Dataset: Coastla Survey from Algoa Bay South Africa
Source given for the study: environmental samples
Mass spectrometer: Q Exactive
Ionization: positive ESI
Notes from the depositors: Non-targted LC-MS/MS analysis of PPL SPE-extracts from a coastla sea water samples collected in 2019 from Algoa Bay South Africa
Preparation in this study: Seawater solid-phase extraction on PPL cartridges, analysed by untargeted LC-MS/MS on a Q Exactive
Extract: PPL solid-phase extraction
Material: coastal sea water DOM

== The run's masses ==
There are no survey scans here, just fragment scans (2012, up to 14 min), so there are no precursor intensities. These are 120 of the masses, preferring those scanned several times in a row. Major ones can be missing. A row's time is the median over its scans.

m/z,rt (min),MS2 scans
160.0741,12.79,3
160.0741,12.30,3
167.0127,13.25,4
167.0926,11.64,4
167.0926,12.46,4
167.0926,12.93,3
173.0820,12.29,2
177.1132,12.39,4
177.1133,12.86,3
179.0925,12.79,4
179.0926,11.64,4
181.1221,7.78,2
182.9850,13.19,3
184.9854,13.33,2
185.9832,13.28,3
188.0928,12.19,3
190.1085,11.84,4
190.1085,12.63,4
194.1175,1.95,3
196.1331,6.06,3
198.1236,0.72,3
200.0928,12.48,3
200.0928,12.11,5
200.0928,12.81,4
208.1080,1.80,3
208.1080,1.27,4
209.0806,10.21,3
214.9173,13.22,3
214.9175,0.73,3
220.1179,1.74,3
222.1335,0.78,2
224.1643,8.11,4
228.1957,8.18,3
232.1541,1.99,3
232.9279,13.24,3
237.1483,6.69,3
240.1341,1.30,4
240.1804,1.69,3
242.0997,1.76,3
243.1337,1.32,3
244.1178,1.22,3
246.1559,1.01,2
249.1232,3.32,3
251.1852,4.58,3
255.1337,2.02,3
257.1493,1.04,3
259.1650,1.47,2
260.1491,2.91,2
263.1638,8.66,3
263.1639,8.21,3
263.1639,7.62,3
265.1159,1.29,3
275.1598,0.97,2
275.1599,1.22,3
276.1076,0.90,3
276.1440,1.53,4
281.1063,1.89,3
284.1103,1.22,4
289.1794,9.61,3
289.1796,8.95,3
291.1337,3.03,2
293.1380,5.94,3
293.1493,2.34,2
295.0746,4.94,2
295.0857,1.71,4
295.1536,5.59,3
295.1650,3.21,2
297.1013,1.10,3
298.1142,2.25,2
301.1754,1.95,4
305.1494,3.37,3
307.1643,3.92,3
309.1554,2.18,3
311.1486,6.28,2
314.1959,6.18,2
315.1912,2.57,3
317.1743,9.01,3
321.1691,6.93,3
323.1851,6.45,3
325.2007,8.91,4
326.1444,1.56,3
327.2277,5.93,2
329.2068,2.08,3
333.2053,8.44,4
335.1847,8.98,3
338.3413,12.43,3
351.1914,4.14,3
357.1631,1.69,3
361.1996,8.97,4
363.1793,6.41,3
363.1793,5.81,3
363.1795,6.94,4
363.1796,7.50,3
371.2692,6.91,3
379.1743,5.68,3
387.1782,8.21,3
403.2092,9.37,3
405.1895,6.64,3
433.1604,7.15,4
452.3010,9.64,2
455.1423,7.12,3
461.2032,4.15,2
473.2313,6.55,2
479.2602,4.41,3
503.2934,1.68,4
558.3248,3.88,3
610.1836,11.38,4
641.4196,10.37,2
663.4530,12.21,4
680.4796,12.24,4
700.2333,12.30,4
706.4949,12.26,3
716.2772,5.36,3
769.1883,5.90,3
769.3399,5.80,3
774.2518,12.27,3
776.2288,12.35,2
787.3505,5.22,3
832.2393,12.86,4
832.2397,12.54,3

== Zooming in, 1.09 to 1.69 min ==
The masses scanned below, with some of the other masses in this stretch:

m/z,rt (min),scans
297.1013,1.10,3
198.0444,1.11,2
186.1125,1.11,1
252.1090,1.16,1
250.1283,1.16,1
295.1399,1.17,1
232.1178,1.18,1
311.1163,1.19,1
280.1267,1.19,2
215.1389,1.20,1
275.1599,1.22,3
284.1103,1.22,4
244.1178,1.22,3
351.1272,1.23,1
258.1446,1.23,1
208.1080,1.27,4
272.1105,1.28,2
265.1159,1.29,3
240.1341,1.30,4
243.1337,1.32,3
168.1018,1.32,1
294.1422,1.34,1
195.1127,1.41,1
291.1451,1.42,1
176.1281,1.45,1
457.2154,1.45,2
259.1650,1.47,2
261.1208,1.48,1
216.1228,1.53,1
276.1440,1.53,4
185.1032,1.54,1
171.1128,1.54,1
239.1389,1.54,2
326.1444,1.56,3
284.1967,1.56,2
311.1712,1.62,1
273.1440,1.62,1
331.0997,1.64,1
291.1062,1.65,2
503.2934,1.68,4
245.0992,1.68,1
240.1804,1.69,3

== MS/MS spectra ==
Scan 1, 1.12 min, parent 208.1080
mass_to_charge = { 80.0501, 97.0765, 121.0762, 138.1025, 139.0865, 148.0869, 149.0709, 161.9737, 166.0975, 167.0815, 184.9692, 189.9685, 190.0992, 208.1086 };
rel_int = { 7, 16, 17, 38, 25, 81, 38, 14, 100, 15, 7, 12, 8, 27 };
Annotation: The ion is C10H14N3O2+.

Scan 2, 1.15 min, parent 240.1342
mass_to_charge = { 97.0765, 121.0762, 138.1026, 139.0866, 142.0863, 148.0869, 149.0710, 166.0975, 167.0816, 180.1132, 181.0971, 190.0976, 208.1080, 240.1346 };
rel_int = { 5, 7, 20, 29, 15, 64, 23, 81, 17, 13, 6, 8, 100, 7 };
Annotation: Fragments: 208.1080 C10H14N3O2+, 166.0975 C8H12N3O+. Tentative composition C11H18N3O3+.

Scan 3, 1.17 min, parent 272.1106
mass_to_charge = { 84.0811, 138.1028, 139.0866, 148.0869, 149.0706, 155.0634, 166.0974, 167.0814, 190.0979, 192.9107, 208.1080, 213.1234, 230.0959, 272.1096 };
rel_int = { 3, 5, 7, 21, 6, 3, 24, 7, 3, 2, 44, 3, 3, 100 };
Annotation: The ion is C10H19NNaO6+. This ion alone may not settle the call.

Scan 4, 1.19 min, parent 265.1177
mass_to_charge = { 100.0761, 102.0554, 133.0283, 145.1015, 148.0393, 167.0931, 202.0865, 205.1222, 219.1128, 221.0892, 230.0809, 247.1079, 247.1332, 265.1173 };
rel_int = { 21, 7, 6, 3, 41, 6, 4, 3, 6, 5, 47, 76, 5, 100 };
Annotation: Ion C13H17N2O4+, likely [M+H]+ of C13H16N2O4; structure open.

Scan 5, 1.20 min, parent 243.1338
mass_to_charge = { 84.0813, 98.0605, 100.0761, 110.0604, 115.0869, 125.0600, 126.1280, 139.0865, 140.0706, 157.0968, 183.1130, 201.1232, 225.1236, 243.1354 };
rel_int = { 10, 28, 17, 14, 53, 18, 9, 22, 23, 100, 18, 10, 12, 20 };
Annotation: Peaks explained: 157.0968 C7H13N2O2+, 115.0869 C5H11N2O+, 98.0605 C5H8NO+. The ion is C11H19N2O4+.

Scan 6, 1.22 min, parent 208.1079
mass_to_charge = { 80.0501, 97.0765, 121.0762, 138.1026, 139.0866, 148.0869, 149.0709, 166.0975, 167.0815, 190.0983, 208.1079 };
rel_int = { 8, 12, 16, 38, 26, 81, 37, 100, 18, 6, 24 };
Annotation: Assigned ions: 166.0975 C8H12N3O+, 148.0869 C8H10N3+. The ion is C10H14N3O2+.

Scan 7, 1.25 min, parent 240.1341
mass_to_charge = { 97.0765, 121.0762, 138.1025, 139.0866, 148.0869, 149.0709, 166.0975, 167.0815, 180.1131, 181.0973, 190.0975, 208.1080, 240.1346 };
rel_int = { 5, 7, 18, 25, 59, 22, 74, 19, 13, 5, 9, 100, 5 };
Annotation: Tentative composition C11H18N3O3+.

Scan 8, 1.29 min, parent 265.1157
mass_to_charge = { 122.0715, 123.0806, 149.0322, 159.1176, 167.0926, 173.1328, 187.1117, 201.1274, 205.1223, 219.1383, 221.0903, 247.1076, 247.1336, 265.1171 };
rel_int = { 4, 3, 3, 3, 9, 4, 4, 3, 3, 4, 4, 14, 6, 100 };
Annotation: The ion is C11H18N2NaO4+. This ion alone may not settle the call.

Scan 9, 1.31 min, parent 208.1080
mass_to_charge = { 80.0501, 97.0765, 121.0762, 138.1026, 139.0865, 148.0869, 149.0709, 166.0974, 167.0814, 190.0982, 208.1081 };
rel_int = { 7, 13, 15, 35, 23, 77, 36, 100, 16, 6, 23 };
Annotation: Assigned ions: 166.0974 C8H12N3O+, 149.0709 C8H9N2O+, 148.0869 C8H10N3+. The ion is C10H14N3O2+.

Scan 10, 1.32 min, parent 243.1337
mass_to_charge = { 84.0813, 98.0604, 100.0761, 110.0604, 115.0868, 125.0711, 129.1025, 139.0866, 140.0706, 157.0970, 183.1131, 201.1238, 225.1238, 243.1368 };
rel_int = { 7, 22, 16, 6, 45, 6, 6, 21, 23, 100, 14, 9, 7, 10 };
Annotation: Fragments: 157.0970 C7H13N2O2+, 115.0868 C5H11N2O+. The ion is C11H19N2O4+.

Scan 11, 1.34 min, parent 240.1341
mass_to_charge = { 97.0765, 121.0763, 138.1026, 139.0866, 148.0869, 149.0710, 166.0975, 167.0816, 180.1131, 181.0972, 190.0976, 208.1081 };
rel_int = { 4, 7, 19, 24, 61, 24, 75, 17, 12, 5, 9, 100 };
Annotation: Assigned product ions: 208.1081 C10H14N3O2+, 166.0975 C8H12N3O+, 148.0869 C8H10N3+, 139.0866 C7H11N2O+. Tentative composition C11H18N3O3+.

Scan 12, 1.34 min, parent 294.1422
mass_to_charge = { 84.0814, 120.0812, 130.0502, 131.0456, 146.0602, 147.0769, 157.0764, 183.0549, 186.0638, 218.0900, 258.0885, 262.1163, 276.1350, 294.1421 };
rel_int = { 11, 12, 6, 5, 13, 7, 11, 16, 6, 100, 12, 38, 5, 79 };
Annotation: Tentative composition C12H21N3NaO4+.

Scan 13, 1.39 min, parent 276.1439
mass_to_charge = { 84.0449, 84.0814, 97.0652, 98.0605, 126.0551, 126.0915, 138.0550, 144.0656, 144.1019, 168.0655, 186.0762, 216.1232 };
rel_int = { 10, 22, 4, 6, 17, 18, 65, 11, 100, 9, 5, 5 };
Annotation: Assigned ions: 144.1019 C7H14NO2+, 138.0550 C7H8NO2+. Tentative composition C12H22NO6+.

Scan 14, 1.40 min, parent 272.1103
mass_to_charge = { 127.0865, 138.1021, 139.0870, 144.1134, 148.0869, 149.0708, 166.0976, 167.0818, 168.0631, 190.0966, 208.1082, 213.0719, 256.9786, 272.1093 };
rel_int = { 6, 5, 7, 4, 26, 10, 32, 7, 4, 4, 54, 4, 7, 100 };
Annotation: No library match. Formula: undetermined. Small ions: 167.0818 C8H11N2O2+, 166.0976 C8H12N3O+, 149.0708 C8H9N2O+, 148.0869 C8H10N3+, 139.0870 C7H11N2O+.

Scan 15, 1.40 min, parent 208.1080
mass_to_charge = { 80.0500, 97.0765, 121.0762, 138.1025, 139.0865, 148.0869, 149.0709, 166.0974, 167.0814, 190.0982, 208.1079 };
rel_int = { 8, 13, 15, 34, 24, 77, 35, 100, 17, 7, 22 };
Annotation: Peaks explained: 166.0974 C8H12N3O+, 148.0869 C8H10N3+. The ion is C10H14N3O2+.

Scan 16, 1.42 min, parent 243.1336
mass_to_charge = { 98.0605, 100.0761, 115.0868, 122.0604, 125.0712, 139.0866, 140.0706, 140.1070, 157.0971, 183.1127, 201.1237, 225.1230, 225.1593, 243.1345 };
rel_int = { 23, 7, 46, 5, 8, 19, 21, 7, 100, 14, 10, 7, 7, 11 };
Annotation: Assigned product ions: 157.0971 C7H13N2O2+, 115.0868 C5H11N2O+. The ion is C11H19N2O4+.

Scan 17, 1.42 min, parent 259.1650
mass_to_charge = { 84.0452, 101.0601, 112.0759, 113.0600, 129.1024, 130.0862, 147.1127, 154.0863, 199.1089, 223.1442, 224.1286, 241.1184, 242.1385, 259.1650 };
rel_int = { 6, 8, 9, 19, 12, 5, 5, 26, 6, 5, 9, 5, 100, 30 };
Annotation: Fragments: 242.1385 C12H20NO4+, 154.0863 C8H12NO2+, 113.0600 C6H9O2+. Ion C12H23N2O4+, likely [M+H]+ of C12H22N2O4; structure open.

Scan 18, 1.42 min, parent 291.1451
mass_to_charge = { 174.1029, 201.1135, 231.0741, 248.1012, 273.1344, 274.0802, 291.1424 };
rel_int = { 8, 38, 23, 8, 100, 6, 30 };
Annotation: Fragments: 273.1344 C14H17N4O2+, 201.1135 C11H13N4+, 174.1029 C10H12N3+. The ion is C14H19N4O3+.

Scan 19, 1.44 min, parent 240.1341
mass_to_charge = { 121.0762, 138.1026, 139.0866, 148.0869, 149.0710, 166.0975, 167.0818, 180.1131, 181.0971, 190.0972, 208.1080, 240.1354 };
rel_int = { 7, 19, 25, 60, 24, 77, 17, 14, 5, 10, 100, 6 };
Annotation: Assigned product ions: 208.1080 C10H14N3O2+, 166.0975 C8H12N3O+. Tentative composition C11H18N3O3+.

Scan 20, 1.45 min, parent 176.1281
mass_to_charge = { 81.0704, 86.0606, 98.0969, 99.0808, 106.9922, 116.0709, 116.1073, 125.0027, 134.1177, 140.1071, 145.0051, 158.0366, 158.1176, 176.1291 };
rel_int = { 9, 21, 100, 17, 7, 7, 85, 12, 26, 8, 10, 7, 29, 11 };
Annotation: Assigned product ions: 158.1176 C8H16NO2+, 134.1177 C6H16NO2+, 116.1073 C6H14NO+, 99.0808 C6H11O+, 98.0969 C6H12N+, 86.0606 C4H8NO+. Ion C8H18NO3+, likely [M+H]+ of C8H17NO3; structure open.
Chance of each structure for C8H17NO3 [M+H]+: N,N-bis(2-hydroxypropyl)acetamide, CC(=O)N(CC(C)O)CC(C)O, p=11% | not listed, p=89%

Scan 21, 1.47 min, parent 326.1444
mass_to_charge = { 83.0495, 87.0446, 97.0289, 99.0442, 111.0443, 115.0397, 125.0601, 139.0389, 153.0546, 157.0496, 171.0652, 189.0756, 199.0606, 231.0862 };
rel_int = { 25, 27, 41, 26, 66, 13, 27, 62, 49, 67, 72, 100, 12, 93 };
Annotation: Assigned product ions: 231.0862 C10H15O6+, 189.0756 C8H13O5+, 171.0652 C8H11O4+, 157.0496 C7H9O4+. Ion C12H24NO9+, likely [M+NH4]+ of C12H20O9; structure open.

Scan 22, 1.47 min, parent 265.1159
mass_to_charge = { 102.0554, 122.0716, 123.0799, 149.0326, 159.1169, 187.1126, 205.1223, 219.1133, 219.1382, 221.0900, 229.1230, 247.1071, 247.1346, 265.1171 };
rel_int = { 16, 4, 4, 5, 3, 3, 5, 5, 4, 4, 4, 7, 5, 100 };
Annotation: The ion is C11H18N2NaO4+. This ion alone may not settle the call.

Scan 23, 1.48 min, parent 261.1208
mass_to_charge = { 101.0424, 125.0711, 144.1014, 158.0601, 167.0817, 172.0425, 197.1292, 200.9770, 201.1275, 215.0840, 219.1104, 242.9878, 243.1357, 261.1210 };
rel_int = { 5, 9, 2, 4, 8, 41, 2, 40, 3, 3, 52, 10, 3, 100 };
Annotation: Assigned product ions: 219.1104 C10H16N2NaO2+, 125.0711 C6H9N2O+. Tentative composition C12H18N2NaO3+.

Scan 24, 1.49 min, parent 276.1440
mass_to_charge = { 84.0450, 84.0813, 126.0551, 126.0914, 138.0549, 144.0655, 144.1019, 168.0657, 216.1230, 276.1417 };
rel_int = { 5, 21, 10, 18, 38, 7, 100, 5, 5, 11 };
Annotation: Fragments: 144.1019 C7H14NO2+, 138.0549 C7H8NO2+, 84.0813 C5H10N+. Tentative composition C12H22NO6+.

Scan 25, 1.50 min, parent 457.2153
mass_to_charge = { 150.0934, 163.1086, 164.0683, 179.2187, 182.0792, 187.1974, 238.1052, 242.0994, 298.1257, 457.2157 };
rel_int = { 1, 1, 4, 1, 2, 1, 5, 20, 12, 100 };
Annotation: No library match. Candidate ion formulas, none certain: C19H34N2NaO9+ 0.08. Small ions: 163.1086 C6H15N2O3+.

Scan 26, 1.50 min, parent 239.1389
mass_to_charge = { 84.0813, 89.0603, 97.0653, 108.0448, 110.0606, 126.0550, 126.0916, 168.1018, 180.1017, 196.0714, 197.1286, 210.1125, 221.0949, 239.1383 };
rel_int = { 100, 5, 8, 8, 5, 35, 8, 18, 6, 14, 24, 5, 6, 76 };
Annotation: Fragments: 197.1286 C10H17N2O2+, 168.1018 C9H14NO2+, 126.0916 C7H12NO+, 126.0550 C6H8NO2+, 97.0653 C6H9O+, 84.0813 C5H10N+. Tentative composition C12H19N2O3+.

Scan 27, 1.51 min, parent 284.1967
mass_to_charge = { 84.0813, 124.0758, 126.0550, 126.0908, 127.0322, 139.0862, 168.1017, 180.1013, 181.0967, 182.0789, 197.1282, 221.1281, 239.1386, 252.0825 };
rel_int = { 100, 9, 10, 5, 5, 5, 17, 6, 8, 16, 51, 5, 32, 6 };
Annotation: Fragment formulas: 239.1386 C12H19N2O3+, 197.1282 C10H17N2O2+, 84.0813 C5H10N+. Tentative composition C14H26N3O3+.

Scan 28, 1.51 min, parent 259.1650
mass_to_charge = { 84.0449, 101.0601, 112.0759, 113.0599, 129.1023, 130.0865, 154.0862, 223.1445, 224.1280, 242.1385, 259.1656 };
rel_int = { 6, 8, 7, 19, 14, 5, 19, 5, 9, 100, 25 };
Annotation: Assigned product ions: 242.1385 C12H20NO4+, 154.0862 C8H12NO2+, 113.0599 C6H9O2+. Ion C12H23N2O4+, likely [M+H]+ of C12H22N2O4; structure open.

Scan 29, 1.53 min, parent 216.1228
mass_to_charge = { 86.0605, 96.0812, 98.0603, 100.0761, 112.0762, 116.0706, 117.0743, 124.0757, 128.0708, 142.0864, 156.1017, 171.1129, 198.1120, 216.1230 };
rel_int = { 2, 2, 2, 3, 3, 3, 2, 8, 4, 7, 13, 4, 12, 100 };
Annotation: Assigned ions: 198.1120 C10H16NO3+, 156.1017 C8H14NO2+, 142.0864 C7H12NO2+, 128.0708 C6H10NO2+, 124.0757 C7H10NO+, 112.0762 C6H10NO+. Ion C10H18NO4+, likely [M+H]+ of C10H17NO4; structure open.

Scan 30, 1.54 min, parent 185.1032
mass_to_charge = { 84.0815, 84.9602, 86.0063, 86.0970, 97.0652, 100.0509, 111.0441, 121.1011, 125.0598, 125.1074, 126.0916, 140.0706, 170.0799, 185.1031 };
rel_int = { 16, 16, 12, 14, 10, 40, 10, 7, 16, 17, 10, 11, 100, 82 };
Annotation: Fragments: 100.0509 C3H6N3O+, 86.0970 C5H12N+, 84.0815 C5H10N+. Ion C7H13N4O2+, likely [M+H]+ of C7H12N4O2; structure open.

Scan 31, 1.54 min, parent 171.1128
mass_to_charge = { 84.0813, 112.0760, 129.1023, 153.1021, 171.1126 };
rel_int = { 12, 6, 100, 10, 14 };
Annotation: Fragments: 153.1021 C8H13N2O+, 129.1023 C6H13N2O+, 112.0760 C6H10NO+, 84.0813 C5H10N+. The ion is C8H15N2O2+. Class: Carboxylic acids and derivatives.

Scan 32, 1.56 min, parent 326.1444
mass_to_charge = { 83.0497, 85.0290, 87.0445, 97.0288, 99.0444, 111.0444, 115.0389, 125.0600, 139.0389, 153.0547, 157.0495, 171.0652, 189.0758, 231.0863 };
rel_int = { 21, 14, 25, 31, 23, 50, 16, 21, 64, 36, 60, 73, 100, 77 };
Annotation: Ion C12H24NO9+, likely [M+NH4]+ of C12H20O9; structure open.

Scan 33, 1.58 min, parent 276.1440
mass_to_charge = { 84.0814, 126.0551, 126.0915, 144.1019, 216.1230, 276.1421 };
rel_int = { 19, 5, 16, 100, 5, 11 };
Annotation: Fragments: 216.1230 C10H18NO4+, 144.1019 C7H14NO2+, 126.0915 C7H12NO+, 126.0551 C6H8NO2+, 84.0814 C5H10N+. Tentative composition C12H22NO6+.

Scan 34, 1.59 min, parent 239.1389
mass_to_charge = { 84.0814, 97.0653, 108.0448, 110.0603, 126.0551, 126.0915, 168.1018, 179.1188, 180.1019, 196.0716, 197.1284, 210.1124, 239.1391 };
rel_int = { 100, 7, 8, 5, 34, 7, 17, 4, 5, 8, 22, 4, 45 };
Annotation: Peaks explained: 197.1284 C10H17N2O2+, 168.1018 C9H14NO2+, 126.0551 C6H8NO2+, 84.0814 C5H10N+. Tentative composition C12H19N2O3+.

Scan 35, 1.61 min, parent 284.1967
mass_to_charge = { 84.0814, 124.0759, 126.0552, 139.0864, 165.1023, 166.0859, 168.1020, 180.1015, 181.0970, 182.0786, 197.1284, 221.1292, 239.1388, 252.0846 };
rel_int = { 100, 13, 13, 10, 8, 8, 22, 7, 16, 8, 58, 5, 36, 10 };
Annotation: Fragment formulas: 239.1388 C12H19N2O3+, 197.1284 C10H17N2O2+, 84.0814 C5H10N+. Tentative composition C14H26N3O3+.

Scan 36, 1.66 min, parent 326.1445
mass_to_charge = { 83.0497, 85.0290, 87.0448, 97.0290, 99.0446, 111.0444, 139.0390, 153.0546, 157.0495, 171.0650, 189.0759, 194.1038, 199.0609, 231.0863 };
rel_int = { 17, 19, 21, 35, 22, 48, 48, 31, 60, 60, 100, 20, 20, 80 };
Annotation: Ion C12H24NO9+, likely [M+NH4]+ of C12H20O9; structure open.

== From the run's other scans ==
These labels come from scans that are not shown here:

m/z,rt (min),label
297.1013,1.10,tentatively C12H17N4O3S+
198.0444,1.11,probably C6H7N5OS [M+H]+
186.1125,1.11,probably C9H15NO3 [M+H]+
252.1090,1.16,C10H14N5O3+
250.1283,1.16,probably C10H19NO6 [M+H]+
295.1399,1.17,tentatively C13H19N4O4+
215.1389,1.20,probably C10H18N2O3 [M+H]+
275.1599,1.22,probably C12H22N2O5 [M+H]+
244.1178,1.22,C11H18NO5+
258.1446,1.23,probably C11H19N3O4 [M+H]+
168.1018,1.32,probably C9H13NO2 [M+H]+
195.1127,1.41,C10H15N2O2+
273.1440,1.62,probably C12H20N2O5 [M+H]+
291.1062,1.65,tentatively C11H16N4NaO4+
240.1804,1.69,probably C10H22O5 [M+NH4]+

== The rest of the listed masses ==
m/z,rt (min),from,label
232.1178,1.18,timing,probably [M+H-H2O]+ of the molecule that gives 250.1283 (C10H19NO6)
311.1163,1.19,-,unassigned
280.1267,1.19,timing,probably [M+Na]+ of the molecule that gives 258.1446 (C11H19N3O4)
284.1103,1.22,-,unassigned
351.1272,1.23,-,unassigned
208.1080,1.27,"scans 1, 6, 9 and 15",C10H14N3O2+
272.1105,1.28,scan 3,probably C10H19NNaO6+
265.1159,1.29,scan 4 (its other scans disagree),probably C13H16N2O4 [M+H]+
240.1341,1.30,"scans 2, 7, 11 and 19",tentatively C11H18N3O3+
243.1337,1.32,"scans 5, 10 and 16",C11H19N2O4+
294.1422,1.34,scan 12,tentatively C12H21N3NaO4+
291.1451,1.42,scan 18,C14H19N4O3+
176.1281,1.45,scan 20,probably C8H17NO3 [M+H]+
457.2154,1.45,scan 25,unassigned
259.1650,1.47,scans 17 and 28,probably C12H22N2O4 [M+H]+
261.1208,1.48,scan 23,tentatively C12H18N2NaO3+
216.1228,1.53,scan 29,probably C10H17NO4 [M+H]+
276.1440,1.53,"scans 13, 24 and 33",tentatively C12H22NO6+
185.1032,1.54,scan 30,probably C7H12N4O2 [M+H]+
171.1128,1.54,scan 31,C8H15N2O2+
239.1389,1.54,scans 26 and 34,tentatively C12H19N2O3+
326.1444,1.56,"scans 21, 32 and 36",probably C12H20O9 [M+NH4]+
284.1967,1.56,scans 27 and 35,tentatively C14H26N3O3+
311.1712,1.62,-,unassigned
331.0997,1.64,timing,probably [M+Na]+ of the molecule that gives 326.1444 (C12H20O9)
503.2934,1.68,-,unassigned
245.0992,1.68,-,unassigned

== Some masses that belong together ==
- At 1.16 min, 2 masses probably come from one molecule, C10H19NO6: 250.1283 [M+H]+ and 232.1178 [M+H-H2O]+.
- At 1.23 min, 2 masses probably come from one molecule, C11H19N3O4: 258.1446 [M+H]+ and 280.1267 [M+Na]+.
- At 1.56 min, 2 masses probably come from one molecule, C12H20O9: 326.1444 [M+NH4]+ and 331.0997 [M+Na]+.